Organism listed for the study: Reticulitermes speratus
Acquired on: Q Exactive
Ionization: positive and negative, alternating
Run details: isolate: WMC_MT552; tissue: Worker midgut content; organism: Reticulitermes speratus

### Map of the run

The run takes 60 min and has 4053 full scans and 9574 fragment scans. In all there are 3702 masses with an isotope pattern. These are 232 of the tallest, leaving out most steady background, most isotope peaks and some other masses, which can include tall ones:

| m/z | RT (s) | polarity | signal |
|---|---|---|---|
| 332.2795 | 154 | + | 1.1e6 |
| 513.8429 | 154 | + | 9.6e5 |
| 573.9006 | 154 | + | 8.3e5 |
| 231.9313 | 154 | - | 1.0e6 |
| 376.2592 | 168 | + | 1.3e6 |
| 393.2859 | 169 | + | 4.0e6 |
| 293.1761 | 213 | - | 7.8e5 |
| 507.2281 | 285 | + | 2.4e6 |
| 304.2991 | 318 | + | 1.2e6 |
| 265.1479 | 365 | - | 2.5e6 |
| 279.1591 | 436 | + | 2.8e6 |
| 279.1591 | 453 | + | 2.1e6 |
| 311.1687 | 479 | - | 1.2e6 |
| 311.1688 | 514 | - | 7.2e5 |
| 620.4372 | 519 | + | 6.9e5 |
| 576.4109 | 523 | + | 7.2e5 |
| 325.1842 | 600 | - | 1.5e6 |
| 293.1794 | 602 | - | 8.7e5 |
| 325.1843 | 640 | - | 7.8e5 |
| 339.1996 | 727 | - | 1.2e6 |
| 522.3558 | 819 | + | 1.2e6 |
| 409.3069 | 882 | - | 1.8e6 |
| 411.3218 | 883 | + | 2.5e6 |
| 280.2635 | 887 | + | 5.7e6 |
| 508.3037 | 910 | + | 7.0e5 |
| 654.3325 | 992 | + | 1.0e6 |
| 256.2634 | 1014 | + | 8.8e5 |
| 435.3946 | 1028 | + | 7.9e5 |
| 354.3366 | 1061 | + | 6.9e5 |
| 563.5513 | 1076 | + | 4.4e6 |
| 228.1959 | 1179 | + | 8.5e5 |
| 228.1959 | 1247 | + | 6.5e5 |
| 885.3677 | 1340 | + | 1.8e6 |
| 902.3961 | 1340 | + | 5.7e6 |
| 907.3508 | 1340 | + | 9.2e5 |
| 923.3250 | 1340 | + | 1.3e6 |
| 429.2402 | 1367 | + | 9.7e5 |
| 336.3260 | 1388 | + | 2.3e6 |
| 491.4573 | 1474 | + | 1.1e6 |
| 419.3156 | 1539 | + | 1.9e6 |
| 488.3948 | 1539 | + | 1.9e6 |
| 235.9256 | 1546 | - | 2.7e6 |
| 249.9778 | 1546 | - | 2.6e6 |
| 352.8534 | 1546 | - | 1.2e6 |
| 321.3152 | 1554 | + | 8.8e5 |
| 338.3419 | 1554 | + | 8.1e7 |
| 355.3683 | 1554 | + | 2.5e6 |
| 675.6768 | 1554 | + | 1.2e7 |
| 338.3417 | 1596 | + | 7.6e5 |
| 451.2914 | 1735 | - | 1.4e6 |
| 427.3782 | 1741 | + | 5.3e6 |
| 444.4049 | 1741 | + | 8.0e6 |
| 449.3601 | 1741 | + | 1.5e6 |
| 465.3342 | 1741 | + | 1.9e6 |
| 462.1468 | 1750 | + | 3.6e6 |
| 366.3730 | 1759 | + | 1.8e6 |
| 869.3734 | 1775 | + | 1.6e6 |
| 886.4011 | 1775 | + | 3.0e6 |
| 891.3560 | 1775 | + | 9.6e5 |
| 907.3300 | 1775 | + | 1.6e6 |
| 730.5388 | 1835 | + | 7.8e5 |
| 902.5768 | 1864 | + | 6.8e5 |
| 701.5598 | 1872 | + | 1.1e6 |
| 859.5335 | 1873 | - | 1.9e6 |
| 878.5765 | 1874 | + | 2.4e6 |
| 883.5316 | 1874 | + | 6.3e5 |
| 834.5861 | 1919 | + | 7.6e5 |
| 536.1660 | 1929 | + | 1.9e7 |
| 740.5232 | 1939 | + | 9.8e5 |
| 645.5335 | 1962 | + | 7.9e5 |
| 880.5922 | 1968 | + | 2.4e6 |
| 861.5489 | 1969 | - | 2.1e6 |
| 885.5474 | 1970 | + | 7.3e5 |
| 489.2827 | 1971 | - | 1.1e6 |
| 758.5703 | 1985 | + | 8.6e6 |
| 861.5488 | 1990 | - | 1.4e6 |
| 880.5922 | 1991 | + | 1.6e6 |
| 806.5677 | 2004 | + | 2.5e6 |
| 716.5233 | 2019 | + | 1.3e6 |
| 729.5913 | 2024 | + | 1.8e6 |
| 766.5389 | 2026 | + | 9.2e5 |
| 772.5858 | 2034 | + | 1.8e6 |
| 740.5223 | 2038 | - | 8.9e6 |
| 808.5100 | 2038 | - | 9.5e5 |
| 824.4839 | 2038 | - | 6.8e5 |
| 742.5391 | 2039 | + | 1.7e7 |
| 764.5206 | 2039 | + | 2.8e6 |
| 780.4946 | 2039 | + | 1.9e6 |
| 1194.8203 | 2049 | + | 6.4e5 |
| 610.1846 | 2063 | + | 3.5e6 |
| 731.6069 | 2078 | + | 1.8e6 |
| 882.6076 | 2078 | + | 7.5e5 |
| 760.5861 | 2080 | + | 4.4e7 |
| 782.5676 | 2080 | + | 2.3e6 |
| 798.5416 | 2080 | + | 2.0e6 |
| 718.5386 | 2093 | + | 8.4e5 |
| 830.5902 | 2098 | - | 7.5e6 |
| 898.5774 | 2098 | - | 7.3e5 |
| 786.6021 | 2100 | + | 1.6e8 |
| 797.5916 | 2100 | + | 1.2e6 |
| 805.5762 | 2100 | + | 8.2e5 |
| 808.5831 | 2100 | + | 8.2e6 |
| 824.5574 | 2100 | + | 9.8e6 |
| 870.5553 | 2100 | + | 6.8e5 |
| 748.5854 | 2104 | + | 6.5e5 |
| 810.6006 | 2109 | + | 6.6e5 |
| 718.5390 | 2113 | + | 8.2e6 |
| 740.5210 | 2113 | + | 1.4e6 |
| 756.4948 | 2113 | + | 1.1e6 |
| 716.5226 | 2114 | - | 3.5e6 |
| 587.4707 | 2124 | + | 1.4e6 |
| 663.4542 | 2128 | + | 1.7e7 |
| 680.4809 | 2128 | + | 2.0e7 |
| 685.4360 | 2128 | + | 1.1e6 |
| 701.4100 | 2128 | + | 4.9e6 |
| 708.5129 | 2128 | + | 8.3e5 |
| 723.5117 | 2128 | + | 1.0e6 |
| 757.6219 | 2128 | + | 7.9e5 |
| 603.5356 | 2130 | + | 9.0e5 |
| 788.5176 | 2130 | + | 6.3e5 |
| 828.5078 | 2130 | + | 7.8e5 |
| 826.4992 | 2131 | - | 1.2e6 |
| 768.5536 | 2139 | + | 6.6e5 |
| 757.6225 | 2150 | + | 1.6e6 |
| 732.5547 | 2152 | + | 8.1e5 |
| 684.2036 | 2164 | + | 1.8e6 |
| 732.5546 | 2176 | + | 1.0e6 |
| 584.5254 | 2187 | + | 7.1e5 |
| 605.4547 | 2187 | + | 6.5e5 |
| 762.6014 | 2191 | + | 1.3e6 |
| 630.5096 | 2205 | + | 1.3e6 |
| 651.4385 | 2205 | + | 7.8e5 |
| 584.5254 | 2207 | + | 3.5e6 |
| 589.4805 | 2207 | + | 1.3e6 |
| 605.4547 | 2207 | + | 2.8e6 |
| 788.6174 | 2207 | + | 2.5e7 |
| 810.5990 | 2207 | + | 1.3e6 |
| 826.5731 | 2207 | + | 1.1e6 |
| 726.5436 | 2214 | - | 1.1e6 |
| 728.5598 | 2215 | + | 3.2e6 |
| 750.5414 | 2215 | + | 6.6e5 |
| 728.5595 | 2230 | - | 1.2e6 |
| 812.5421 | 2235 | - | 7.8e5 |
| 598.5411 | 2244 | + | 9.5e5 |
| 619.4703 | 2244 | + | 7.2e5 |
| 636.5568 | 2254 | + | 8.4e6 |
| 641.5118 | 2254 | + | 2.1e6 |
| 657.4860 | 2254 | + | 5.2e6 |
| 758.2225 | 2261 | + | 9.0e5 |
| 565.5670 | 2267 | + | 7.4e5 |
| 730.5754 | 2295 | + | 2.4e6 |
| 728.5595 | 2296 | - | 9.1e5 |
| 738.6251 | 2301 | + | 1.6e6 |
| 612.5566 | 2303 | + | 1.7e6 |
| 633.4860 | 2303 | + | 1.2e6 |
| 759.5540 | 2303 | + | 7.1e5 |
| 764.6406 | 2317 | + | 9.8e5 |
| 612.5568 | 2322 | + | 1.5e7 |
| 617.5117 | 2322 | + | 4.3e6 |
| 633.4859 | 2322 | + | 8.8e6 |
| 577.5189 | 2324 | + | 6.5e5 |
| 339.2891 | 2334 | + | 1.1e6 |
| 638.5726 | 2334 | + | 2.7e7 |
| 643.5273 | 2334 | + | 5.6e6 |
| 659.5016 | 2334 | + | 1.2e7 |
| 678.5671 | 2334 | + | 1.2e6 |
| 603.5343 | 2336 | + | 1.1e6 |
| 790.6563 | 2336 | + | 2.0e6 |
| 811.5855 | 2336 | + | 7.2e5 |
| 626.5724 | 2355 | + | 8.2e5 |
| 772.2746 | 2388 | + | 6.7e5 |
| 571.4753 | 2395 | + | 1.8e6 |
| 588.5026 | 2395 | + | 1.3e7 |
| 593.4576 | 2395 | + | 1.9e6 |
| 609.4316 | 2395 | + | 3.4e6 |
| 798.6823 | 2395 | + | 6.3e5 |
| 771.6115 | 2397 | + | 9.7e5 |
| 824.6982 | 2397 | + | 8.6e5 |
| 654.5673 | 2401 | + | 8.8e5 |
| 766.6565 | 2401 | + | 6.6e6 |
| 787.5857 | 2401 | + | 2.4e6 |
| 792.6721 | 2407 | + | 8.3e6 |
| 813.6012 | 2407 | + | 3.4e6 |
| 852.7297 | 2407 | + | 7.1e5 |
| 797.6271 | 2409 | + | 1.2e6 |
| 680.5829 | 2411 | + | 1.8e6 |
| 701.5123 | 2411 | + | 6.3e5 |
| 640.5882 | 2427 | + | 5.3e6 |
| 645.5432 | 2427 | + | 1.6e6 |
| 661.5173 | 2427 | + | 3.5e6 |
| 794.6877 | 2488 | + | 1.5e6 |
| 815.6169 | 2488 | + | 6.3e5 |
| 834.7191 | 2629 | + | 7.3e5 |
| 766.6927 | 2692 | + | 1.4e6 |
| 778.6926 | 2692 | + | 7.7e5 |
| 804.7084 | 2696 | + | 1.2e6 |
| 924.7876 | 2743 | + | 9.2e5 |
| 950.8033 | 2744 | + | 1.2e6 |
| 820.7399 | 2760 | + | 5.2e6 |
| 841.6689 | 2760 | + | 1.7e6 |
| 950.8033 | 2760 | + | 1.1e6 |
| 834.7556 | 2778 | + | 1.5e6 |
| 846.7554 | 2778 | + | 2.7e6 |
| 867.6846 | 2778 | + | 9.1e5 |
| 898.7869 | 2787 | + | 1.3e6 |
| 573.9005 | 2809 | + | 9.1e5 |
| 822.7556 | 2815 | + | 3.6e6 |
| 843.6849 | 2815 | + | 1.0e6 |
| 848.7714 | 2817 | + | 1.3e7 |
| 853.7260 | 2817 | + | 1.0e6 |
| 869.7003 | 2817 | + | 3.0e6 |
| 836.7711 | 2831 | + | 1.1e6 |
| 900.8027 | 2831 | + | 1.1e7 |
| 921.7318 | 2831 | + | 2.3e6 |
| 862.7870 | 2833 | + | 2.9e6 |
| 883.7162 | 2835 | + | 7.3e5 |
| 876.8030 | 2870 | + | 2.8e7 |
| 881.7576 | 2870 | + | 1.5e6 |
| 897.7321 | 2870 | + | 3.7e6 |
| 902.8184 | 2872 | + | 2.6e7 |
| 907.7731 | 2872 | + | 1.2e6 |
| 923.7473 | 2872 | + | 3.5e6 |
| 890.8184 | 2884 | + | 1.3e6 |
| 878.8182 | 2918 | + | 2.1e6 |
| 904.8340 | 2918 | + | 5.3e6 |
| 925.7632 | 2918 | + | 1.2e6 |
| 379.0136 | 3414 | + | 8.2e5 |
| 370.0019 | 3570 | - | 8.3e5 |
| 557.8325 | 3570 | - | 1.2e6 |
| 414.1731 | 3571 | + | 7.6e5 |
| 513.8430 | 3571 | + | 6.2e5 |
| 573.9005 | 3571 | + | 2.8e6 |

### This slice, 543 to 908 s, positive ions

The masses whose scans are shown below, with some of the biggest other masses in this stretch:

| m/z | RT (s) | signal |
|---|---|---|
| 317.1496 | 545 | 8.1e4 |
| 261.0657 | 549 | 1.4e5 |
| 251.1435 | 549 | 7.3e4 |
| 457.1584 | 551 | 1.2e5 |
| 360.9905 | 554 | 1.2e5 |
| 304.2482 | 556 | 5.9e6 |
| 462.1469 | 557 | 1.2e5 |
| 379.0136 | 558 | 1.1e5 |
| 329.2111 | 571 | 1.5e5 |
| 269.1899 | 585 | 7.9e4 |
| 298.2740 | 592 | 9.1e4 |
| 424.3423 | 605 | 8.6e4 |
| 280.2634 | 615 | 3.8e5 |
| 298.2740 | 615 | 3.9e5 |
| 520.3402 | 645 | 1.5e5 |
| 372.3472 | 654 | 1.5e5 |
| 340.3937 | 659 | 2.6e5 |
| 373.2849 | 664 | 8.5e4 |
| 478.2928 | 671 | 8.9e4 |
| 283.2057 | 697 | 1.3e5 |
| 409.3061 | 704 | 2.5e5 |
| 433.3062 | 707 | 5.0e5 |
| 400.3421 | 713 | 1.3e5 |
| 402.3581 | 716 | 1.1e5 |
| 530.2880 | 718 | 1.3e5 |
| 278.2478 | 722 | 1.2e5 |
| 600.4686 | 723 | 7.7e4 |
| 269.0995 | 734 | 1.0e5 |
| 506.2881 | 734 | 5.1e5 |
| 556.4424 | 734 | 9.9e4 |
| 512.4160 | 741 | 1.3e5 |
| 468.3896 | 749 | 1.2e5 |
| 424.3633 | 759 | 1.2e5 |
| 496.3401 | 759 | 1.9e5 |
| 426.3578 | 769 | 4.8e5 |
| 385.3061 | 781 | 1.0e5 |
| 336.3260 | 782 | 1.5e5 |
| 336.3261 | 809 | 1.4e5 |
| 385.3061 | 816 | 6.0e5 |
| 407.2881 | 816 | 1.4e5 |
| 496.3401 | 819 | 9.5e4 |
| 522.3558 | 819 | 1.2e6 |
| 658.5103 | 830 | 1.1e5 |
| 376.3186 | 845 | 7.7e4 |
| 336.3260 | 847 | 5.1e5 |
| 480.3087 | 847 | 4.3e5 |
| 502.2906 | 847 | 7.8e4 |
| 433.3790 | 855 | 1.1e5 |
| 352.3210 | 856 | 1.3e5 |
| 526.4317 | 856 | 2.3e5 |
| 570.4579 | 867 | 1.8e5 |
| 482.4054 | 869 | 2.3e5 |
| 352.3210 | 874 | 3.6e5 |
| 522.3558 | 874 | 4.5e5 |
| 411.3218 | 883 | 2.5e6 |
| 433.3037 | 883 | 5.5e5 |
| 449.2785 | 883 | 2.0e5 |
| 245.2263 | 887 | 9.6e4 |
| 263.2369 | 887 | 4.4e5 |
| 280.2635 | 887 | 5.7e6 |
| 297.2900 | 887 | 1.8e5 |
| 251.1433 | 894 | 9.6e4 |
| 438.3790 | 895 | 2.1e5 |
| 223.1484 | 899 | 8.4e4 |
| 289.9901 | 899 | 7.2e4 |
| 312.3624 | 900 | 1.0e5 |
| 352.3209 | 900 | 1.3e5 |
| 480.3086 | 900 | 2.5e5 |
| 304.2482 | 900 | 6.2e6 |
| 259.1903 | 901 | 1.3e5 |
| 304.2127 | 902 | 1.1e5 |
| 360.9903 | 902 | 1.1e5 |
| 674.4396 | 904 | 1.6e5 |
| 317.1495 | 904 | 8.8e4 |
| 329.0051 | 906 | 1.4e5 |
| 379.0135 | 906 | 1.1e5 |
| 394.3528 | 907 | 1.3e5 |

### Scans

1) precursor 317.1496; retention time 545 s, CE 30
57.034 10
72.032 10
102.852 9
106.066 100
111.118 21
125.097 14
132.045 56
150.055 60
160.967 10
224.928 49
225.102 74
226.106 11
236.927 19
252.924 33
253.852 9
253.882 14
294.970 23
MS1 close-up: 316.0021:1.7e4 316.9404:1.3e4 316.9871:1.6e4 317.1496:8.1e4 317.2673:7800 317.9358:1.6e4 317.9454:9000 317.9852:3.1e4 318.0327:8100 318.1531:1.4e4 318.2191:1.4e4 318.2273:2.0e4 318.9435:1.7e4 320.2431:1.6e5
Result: No annotation.

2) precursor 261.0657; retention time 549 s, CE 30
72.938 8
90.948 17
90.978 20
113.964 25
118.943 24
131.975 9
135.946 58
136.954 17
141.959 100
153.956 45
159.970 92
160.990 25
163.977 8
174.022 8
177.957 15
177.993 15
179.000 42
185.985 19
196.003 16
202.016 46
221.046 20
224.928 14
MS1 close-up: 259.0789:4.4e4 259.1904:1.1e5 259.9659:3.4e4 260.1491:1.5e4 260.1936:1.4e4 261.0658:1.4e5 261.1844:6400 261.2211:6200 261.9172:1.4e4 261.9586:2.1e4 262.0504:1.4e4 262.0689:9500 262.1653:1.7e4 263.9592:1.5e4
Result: Probably not a sample metabolite as such: iron adduct ion, FeC9H19NO4+. Estimated probability 0.83.

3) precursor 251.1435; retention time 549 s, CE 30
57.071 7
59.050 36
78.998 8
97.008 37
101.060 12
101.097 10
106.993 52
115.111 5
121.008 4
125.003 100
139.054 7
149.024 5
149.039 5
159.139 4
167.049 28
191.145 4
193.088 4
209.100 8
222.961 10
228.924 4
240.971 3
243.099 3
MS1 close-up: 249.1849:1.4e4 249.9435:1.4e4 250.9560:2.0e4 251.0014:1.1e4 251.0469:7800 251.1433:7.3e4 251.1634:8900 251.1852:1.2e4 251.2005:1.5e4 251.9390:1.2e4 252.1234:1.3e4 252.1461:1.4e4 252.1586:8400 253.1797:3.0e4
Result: Unassigned. The spectrum may be mixed.

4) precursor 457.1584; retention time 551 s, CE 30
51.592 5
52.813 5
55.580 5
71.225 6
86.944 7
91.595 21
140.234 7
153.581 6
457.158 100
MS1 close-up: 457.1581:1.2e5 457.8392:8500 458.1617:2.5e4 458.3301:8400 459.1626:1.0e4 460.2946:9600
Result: The ion is C21H26N2NaO8+. This ion alone may not settle the call.

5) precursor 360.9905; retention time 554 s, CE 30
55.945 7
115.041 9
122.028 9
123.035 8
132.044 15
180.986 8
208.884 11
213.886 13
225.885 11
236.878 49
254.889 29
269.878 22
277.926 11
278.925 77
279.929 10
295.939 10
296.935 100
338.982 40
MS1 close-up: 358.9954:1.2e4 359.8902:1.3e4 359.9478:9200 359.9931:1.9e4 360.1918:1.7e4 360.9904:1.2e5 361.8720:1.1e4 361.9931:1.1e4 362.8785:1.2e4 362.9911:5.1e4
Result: Likely inorganic or metal-containing ion. Estimated probability 0.80.

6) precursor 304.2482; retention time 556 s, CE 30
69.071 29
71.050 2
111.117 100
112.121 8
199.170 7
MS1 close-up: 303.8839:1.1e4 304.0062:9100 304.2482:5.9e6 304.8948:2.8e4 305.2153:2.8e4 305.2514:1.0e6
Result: Likely 2,2,4-Trimethyl-1,3-pentadienol diisobutyrate, CC(C)C(=O)OCC(C)(C)C(OC(=O)C(C)C)C(C)C (C16H30O4, [M+NH4]+). Estimated probability 0.87. Class: Carboxylic acids and derivatives.
Ranked candidates for C16H30O4 [M+NH4]+:
2,2,4-Trimethyl-1,3-pentadienol diisobutyrate, CC(C)C(=O)OCC(C)(C)C(OC(=O)C(C)C)C(C)C 87%
(3-butanoyloxy-2,2,4-trimethylpentyl) butanoate, CCCC(=O)OCC(C)(C)C(OC(=O)CCC)C(C)C 4%
not listed 9%
Assigned peaks:
199.170 = C12H23O2+
111.117 = C8H15+
69.071 = C5H9+

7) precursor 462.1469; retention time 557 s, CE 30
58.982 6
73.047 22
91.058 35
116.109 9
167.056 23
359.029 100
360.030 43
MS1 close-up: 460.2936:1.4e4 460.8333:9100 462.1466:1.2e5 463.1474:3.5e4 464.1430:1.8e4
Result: Likely siloxane background ion. Estimated probability 0.95.

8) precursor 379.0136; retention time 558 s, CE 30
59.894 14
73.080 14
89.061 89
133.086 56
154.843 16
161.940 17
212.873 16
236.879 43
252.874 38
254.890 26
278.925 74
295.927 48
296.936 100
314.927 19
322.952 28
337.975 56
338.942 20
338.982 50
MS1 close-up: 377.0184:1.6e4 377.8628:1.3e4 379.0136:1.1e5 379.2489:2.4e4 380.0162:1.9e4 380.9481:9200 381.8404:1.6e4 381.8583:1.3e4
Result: Likely inorganic or metal-containing ion. Estimated probability 0.80.

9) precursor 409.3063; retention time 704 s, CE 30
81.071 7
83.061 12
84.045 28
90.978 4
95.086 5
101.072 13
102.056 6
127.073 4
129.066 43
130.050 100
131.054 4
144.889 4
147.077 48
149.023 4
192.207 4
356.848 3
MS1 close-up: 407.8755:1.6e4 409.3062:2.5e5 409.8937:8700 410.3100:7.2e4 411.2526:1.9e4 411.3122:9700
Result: Tentatively the lipid FA 18:2 amide of glutamine (C23H40N2O4, [M+H]+). Estimated probability 0.53.
Assigned peaks:
147.077 = C5H11N2O3+
130.050 = C5H8NO3+
129.066 = C5H9N2O2+
102.056 = C4H8NO2+
101.072 = C4H9N2O+
95.086 = C7H11+
84.045 = C4H6NO+
83.061 = C4H7N2+
81.071 = C6H9+

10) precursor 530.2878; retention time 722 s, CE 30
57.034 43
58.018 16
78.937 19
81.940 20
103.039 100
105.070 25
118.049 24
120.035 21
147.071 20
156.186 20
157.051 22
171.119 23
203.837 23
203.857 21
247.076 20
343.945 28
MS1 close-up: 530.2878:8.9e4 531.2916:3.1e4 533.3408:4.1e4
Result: Ion formula probably C26H45NO8P+.
Assigned peaks:
247.076 = C17H11O2+
157.051 = C7H9O4+
118.049 = C4H8NO3+
105.070 = C8H9+
103.039 = C4H7O3+
57.034 = C3H5O+

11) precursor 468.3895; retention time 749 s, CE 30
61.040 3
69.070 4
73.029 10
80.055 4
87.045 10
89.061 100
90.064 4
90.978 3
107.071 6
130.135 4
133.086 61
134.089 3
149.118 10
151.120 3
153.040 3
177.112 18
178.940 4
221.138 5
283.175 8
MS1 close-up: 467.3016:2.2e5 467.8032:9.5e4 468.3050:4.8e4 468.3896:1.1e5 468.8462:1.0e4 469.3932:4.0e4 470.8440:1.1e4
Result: Likely formula C24H50O7 ([M+NH4]+, ion C24H54NO7+). Estimated probability 0.85. Class: Organooxygen compounds. The spectrum may be mixed.
Ranked candidates for C24H50O7 [M+NH4]+:
Hexaethylene glycol monododecyl ether, CCCCCCCCCCCCOCCOCCOCCOCCOCCOCCO 9%
CCCCCCCCCCC(C)OCCOCCOCCOCCOCCOCCO (in silico) 5%
CCCCCCCC(CCCC)OCCOCCOCCOCCOCCOCCO 4%
not listed 82%
Assigned peaks:
149.118 = C7H17O3+
107.071 = C4H11O3+
87.045 = C4H7O2+
73.029 = C3H5O2+
69.070 = C5H9+

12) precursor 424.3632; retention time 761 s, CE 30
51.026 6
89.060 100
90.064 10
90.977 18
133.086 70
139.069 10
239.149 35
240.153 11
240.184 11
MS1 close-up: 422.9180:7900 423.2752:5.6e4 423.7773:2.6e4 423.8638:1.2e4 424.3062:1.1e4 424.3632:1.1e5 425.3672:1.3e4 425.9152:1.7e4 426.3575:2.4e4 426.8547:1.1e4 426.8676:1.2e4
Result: Likely Laureth-5, CCCCCCCCCCCCOCCOCCOCCOCCOCCO or a close isomer (C22H46O6, [M+NH4]+). Estimated probability 0.76. Class: Organooxygen compounds.
Ranked candidates for C22H46O6 [M+NH4]+:
Laureth-5, CCCCCCCCCCCCOCCOCCOCCOCCOCCO 48%
CCCCCCCCCCC(C)OCCOCCOCCOCCOCCO 17%
CCCCCCCCCC(CC)OCCOCCOCCOCCOCCO 9%
CCCCCCCC(CCCC)OCCOCCOCCOCCOCCO 4%
not listed 22%
Assigned peaks:
239.149 = C10H23O6+

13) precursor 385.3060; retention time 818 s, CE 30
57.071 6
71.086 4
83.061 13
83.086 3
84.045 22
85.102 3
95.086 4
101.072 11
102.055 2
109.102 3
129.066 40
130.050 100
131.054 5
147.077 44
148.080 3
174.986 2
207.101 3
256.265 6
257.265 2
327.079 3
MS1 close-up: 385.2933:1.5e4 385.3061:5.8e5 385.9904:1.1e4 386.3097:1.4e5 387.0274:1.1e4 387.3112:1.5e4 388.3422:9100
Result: [M+H]+, C21H40N2O4, CCCCCCCCCCCCCCCC(=O)NC(CCC(N)=O)C(=O)O, Gln-C16:0 [level 2] Chain isomers are possible.
Assigned peaks:
256.265 = C16H34NO+
147.077 = C5H11N2O3+
130.050 = C5H8NO3+
129.066 = C5H9N2O2+
109.102 = C8H13+
102.055 = C4H8NO2+
101.072 = C4H9N2O+
95.086 = C7H11+
85.102 = C6H13+
84.045 = C4H6NO+
83.061 = C4H7N2+

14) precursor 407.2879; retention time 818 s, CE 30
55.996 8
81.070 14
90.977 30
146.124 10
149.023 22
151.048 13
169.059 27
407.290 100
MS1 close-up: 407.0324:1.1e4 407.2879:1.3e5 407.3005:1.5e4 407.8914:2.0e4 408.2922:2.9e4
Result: Appears at about the same time as scan 13, and together they fit one molecule, C21H40N2O4, as [M+H]+ there and [M+Na]+ here. That would make the ion C21H40N2NaO4+.
Assigned peaks:
407.290 = C21H40N2NaO4+ (precursor)
169.059 = C5H10N2NaO3+
151.048 = C5H8N2NaO2+
149.023 = C8H5O3+
81.070 = C6H9+

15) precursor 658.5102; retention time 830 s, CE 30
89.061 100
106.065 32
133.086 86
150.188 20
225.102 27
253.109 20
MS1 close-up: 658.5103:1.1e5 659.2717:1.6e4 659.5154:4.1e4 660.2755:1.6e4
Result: Ion formula probably C33H72NO11+. Estimated probability 0.72.
Assigned peaks:
133.086 = C6H13O3+
89.061 = C4H9O2+

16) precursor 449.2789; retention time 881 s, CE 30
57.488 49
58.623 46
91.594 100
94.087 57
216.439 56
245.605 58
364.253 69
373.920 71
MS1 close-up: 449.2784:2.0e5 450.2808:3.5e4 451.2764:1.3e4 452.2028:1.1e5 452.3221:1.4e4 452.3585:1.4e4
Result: Ion formula probably C23H42KN2O4+. This ion alone may not settle the call. Much of the strong signal is not assigned to this ion.

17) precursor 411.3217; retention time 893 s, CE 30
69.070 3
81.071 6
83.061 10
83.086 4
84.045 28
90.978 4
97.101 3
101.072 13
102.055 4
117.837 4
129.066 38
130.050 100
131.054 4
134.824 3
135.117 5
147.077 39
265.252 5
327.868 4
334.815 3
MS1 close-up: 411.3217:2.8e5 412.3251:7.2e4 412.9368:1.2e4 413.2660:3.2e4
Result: This mass peaks at the same time as that of scan 16, and the two masses fit one molecule, C23H42N2O4, as [M+K]+ there and [M+H]+ here. Tentatively the lipid FA 18:1 amide of glutamine (C23H42N2O4, [M+H]+). Estimated probability 0.53.
Assigned peaks:
147.077 = C5H11N2O3+
135.117 = C10H15+
130.050 = C5H8NO3+
129.066 = C5H9N2O2+
102.055 = C4H8NO2+
101.072 = C4H9N2O+
84.045 = C4H6NO+
83.061 = C4H7N2+
81.071 = C6H9+

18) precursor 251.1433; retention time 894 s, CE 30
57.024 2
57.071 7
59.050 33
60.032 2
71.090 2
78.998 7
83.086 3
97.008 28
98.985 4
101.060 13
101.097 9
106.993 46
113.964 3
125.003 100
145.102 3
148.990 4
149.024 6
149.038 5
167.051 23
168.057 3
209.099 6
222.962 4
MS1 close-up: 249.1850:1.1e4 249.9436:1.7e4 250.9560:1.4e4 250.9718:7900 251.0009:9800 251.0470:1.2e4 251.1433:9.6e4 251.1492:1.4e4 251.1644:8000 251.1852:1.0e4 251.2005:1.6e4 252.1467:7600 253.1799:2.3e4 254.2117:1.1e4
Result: Not annotated.

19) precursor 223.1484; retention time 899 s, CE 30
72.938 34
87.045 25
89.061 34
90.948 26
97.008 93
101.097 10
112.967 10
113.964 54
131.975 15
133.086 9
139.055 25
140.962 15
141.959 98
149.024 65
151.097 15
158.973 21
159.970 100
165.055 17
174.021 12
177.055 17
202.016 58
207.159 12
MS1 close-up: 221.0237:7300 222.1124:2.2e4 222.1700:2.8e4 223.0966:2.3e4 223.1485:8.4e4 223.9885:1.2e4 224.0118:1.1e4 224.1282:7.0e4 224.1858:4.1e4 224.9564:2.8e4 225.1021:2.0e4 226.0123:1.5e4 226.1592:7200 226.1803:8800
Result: No confident match or formula.

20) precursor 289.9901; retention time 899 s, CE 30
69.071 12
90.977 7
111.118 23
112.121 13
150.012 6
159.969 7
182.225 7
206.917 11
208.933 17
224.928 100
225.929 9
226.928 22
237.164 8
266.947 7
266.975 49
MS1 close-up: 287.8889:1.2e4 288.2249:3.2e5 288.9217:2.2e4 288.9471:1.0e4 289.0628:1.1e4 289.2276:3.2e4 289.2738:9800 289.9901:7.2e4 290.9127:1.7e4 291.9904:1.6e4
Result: Likely inorganic or metal-containing ion. Estimated probability 0.80.

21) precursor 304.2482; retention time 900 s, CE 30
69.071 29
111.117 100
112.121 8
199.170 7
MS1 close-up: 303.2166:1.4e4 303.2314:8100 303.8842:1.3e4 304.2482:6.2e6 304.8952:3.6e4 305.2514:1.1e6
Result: Likely 2,2,4-Trimethyl-1,3-pentadienol diisobutyrate, CC(C)C(=O)OCC(C)(C)C(OC(=O)C(C)C)C(C)C (C16H30O4, [M+NH4]+). Estimated probability 0.87. Class: Carboxylic acids and derivatives.
Ranked candidates for C16H30O4 [M+NH4]+:
2,2,4-Trimethyl-1,3-pentadienol diisobutyrate, CC(C)C(=O)OCC(C)(C)C(OC(=O)C(C)C)C(C)C 87%
(3-butanoyloxy-2,2,4-trimethylpentyl) butanoate, CCCC(=O)OCC(C)(C)C(OC(=O)CCC)C(C)C 4%
not listed 9%
Assigned peaks:
199.170 = C12H23O2+
111.117 = C8H15+
69.071 = C5H9+

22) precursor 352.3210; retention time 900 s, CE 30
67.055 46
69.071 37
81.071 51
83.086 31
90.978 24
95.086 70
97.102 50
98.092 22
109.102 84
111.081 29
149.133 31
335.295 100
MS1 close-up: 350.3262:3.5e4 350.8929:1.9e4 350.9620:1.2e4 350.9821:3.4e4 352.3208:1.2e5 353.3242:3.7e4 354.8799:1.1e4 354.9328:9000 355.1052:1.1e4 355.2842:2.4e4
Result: The ion is C22H42NO2+. This scan alone may not settle the call. Estimated probability 0.98.
Assigned peaks:
335.295 = C22H39O2+ (NH3 lost)
149.133 = C11H17+
111.081 = C7H11O+
109.102 = C8H13+
97.102 = C7H13+
95.086 = C7H11+
83.086 = C6H11+
81.071 = C6H9+
69.071 = C5H9+
67.055 = C5H7+

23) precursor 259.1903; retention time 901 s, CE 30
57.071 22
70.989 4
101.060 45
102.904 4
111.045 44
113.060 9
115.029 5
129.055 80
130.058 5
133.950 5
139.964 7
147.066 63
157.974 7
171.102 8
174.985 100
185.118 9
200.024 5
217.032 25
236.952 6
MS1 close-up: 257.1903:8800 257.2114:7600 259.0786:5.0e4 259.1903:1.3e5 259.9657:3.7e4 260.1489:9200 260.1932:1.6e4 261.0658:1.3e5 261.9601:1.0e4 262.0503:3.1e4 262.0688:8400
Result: [M+H]+ of C14H26O4; best candidate, uncertain: dibutyladipate, CCCCOC(=O)CCCCC(=O)OCCCC. Estimated probability 0.54. Class: Fatty Acyls.
Ranked candidates for C14H26O4 [M+H]+:
dibutyladipate, CCCCOC(=O)CCCCC(=O)OCCCC 54%
Diisobutyl adipate, CC(C)COC(=O)CCCCC(=O)OCC(C)C 19%
not listed 27%
Assigned peaks:
185.118 = C10H17O3+ (C4H10O lost)
171.102 = C9H15O3+ (C5H12O lost)
147.066 = C6H11O4+
129.055 = C6H9O3+
113.060 = C6H9O2+
111.045 = C6H7O2+
101.060 = C5H9O2+
57.071 = C4H9+

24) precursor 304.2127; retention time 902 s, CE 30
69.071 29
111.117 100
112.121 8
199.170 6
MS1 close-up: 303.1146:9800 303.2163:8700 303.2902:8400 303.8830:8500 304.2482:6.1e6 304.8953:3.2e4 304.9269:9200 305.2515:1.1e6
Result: Formula candidates: C15H30NO5+ 0.30. The spectrum may be mixed.

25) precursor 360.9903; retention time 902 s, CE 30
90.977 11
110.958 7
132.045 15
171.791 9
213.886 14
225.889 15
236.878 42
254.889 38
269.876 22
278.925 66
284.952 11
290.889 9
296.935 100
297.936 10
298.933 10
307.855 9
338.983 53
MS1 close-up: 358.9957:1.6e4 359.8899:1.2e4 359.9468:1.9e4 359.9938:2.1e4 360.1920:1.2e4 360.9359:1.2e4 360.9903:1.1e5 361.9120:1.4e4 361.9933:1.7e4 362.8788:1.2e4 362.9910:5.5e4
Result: Likely inorganic or metal-containing ion. Estimated probability 0.80.

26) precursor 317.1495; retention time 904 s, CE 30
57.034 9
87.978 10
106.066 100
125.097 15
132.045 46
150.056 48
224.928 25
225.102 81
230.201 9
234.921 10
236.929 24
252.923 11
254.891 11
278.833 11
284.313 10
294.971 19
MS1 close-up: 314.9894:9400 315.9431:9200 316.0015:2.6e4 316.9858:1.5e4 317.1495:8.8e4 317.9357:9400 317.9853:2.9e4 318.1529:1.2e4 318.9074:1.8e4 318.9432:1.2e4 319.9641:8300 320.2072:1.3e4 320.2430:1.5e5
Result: Not annotated.

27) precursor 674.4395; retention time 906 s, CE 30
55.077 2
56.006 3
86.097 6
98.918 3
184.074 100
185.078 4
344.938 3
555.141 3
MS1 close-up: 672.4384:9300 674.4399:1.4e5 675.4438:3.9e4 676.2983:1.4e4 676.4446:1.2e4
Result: Ion formula probably C35H65NO9P+. Estimated probability 0.84. Class: Glycerophospholipids.
Assigned peaks:
184.074 = C5H15NO4P+
86.097 = C5H12N+

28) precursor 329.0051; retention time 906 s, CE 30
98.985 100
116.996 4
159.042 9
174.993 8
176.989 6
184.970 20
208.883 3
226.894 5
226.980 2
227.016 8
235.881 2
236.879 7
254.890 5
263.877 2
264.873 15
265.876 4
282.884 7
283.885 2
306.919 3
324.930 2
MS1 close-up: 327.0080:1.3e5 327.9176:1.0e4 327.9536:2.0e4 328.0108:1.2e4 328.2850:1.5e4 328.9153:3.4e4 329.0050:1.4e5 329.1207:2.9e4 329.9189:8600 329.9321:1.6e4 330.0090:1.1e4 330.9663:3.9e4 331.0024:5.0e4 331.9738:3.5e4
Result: Likely inorganic or metal-containing ion. This scan alone may not settle the call. Estimated probability 0.78.

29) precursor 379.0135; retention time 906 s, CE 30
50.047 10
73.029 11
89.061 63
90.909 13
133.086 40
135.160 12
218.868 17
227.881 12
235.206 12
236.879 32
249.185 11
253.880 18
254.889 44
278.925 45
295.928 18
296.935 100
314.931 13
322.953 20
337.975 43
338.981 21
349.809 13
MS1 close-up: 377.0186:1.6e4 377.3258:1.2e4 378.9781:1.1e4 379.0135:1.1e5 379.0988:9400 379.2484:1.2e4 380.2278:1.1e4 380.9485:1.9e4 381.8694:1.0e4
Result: Likely inorganic or metal-containing ion. Estimated probability 0.80.

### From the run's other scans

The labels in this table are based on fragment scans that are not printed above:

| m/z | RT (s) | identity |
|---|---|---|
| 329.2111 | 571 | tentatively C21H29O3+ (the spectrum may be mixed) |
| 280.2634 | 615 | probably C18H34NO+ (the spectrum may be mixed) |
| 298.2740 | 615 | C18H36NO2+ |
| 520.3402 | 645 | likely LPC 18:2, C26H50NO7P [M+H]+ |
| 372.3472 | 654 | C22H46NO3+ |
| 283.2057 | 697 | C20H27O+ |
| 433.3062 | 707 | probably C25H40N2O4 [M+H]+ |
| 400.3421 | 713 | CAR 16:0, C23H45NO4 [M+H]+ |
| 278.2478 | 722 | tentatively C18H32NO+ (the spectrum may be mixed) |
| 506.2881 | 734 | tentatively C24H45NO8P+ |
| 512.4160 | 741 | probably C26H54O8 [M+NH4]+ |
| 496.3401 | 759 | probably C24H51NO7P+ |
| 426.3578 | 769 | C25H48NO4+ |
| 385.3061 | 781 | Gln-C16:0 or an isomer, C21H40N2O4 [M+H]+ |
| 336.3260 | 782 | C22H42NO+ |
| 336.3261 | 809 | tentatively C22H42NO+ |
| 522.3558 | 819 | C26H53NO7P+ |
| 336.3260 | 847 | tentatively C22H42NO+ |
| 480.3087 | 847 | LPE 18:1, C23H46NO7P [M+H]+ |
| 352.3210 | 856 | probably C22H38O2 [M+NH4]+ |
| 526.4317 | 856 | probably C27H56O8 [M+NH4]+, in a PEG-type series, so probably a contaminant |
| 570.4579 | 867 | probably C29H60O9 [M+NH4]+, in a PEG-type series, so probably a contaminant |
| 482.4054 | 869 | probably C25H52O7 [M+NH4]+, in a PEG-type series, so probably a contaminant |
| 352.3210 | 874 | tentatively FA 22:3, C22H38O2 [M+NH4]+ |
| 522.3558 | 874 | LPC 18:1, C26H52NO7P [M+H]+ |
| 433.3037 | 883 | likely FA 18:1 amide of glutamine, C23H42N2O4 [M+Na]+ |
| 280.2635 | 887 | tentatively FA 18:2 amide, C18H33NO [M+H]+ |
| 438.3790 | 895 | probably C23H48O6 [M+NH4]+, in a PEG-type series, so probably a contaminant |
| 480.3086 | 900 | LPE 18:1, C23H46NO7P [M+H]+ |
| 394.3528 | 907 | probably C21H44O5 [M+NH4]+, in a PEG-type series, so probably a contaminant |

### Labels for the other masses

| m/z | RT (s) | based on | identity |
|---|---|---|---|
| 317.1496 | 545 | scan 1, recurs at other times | unlabelled (perhaps background, or a peak's tail) |
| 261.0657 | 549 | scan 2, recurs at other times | probably an iron adduct ion (perhaps background, or a peak's tail) |
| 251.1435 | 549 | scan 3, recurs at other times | unlabelled (perhaps background, or a peak's tail) |
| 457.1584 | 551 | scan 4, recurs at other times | probably C21H26N2NaO8+ (perhaps background, or a peak's tail) |
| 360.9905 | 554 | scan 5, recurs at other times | probably an inorganic or metal-containing ion (perhaps background, or a peak's tail) |
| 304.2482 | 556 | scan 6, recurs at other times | likely 2,2,4-Trimethyl-1,3-pentadienol diisobutyrate, C16H30O4 [M+NH4]+, usually a lab contaminant (perhaps background, or a peak's tail) |
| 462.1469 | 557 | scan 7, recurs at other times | probably a siloxane background ion (perhaps background, or a peak's tail) |
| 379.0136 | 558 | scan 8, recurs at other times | probably an inorganic or metal-containing ion (perhaps background, or a peak's tail) |
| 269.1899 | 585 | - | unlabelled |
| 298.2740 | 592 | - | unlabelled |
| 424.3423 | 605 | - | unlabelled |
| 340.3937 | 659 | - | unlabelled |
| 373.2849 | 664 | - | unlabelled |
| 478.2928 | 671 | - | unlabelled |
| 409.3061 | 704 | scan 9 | tentatively FA 18:2 amide of glutamine, C23H40N2O4 [M+H]+ |
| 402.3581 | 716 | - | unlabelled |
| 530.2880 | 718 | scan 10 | tentatively C26H45NO8P+ |
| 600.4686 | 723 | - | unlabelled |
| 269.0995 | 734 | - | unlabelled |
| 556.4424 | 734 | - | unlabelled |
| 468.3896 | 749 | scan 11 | probably C24H50O7 [M+NH4]+ (the spectrum may be mixed) |
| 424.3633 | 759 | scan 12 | likely Laureth-5 or an isomer, C22H46O6 [M+NH4]+, usually a lab contaminant |
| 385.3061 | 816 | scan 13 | putatively Gln-C16:0 or an isomer, C21H40N2O4 [M+H]+ |
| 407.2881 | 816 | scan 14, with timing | probably [M+Na]+ of the molecule that gives 385.3061 (putatively Gln-C16:0 or an isomer) |
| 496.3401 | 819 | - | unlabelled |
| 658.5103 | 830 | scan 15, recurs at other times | tentatively C33H72NO11+ (perhaps background, or a peak's tail) |
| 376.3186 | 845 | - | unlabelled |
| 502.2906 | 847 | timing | probably [M+Na]+ of the molecule that gives 480.3087 (LPE 18:1) |
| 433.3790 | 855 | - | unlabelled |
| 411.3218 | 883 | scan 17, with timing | probably [M+H]+ of the molecule that gives 433.3037 (likely FA 18:1 amide of glutamine) |
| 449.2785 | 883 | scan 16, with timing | probably [M+K]+ of the molecule that gives 433.3037 (likely FA 18:1 amide of glutamine) |
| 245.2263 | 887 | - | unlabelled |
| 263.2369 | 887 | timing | probably [M+H-NH3]+ of the molecule that gives 280.2635 (tentatively FA 18:2 amide) |
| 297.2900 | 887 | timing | probably [M+NH4]+ of the molecule that gives 280.2635 (tentatively FA 18:2 amide) |
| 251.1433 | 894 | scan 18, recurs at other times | unlabelled (perhaps background, or a peak's tail) |
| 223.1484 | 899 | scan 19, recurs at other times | unlabelled (perhaps background, or a peak's tail) |
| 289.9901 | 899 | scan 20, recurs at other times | probably an inorganic or metal-containing ion (perhaps background, or a peak's tail) |
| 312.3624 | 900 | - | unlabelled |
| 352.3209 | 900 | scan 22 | probably C22H42NO2+ |
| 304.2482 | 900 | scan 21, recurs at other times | likely 2,2,4-Trimethyl-1,3-pentadienol diisobutyrate, C16H30O4 [M+NH4]+, usually a lab contaminant (perhaps background, or a peak's tail) |
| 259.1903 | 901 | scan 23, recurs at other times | tentatively dibutyladipate, C14H26O4 [M+H]+, usually a lab contaminant (perhaps background, or a peak's tail) |
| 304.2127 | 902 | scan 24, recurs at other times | unlabelled (perhaps background, or a peak's tail) |
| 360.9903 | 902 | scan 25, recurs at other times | probably an inorganic or metal-containing ion (perhaps background, or a peak's tail) |
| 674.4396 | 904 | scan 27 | tentatively C35H65NO9P+ |
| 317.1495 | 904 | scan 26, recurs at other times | unlabelled (perhaps background, or a peak's tail) |
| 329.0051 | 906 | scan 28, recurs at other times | probably an inorganic or metal-containing ion (perhaps background, or a peak's tail) |
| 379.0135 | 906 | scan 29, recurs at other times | probably an inorganic or metal-containing ion (perhaps background, or a peak's tail) |

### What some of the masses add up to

- At 816 s, 2 masses probably come from one molecule, putatively Gln-C16:0 or an isomer (C21H40N2O4): 385.3061 [M+H]+ and 407.2881 [M+Na]+.
- At 847 s, 2 masses probably come from one molecule, LPE 18:1 (C23H46NO7P): 480.3087 [M+H]+ and 502.2906 [M+Na]+.
- At 883 s, 3 masses probably come from one molecule, likely FA 18:1 amide of glutamine (C23H42N2O4): 433.3037 [M+Na]+, 411.3218 [M+H]+ and 449.2785 [M+K]+.
- At 887 s, 3 masses probably come from one molecule, tentatively FA 18:2 amide (C18H33NO): 280.2635 [M+H]+, 297.2900 [M+NH4]+ and 263.2369 [M+H-NH3]+.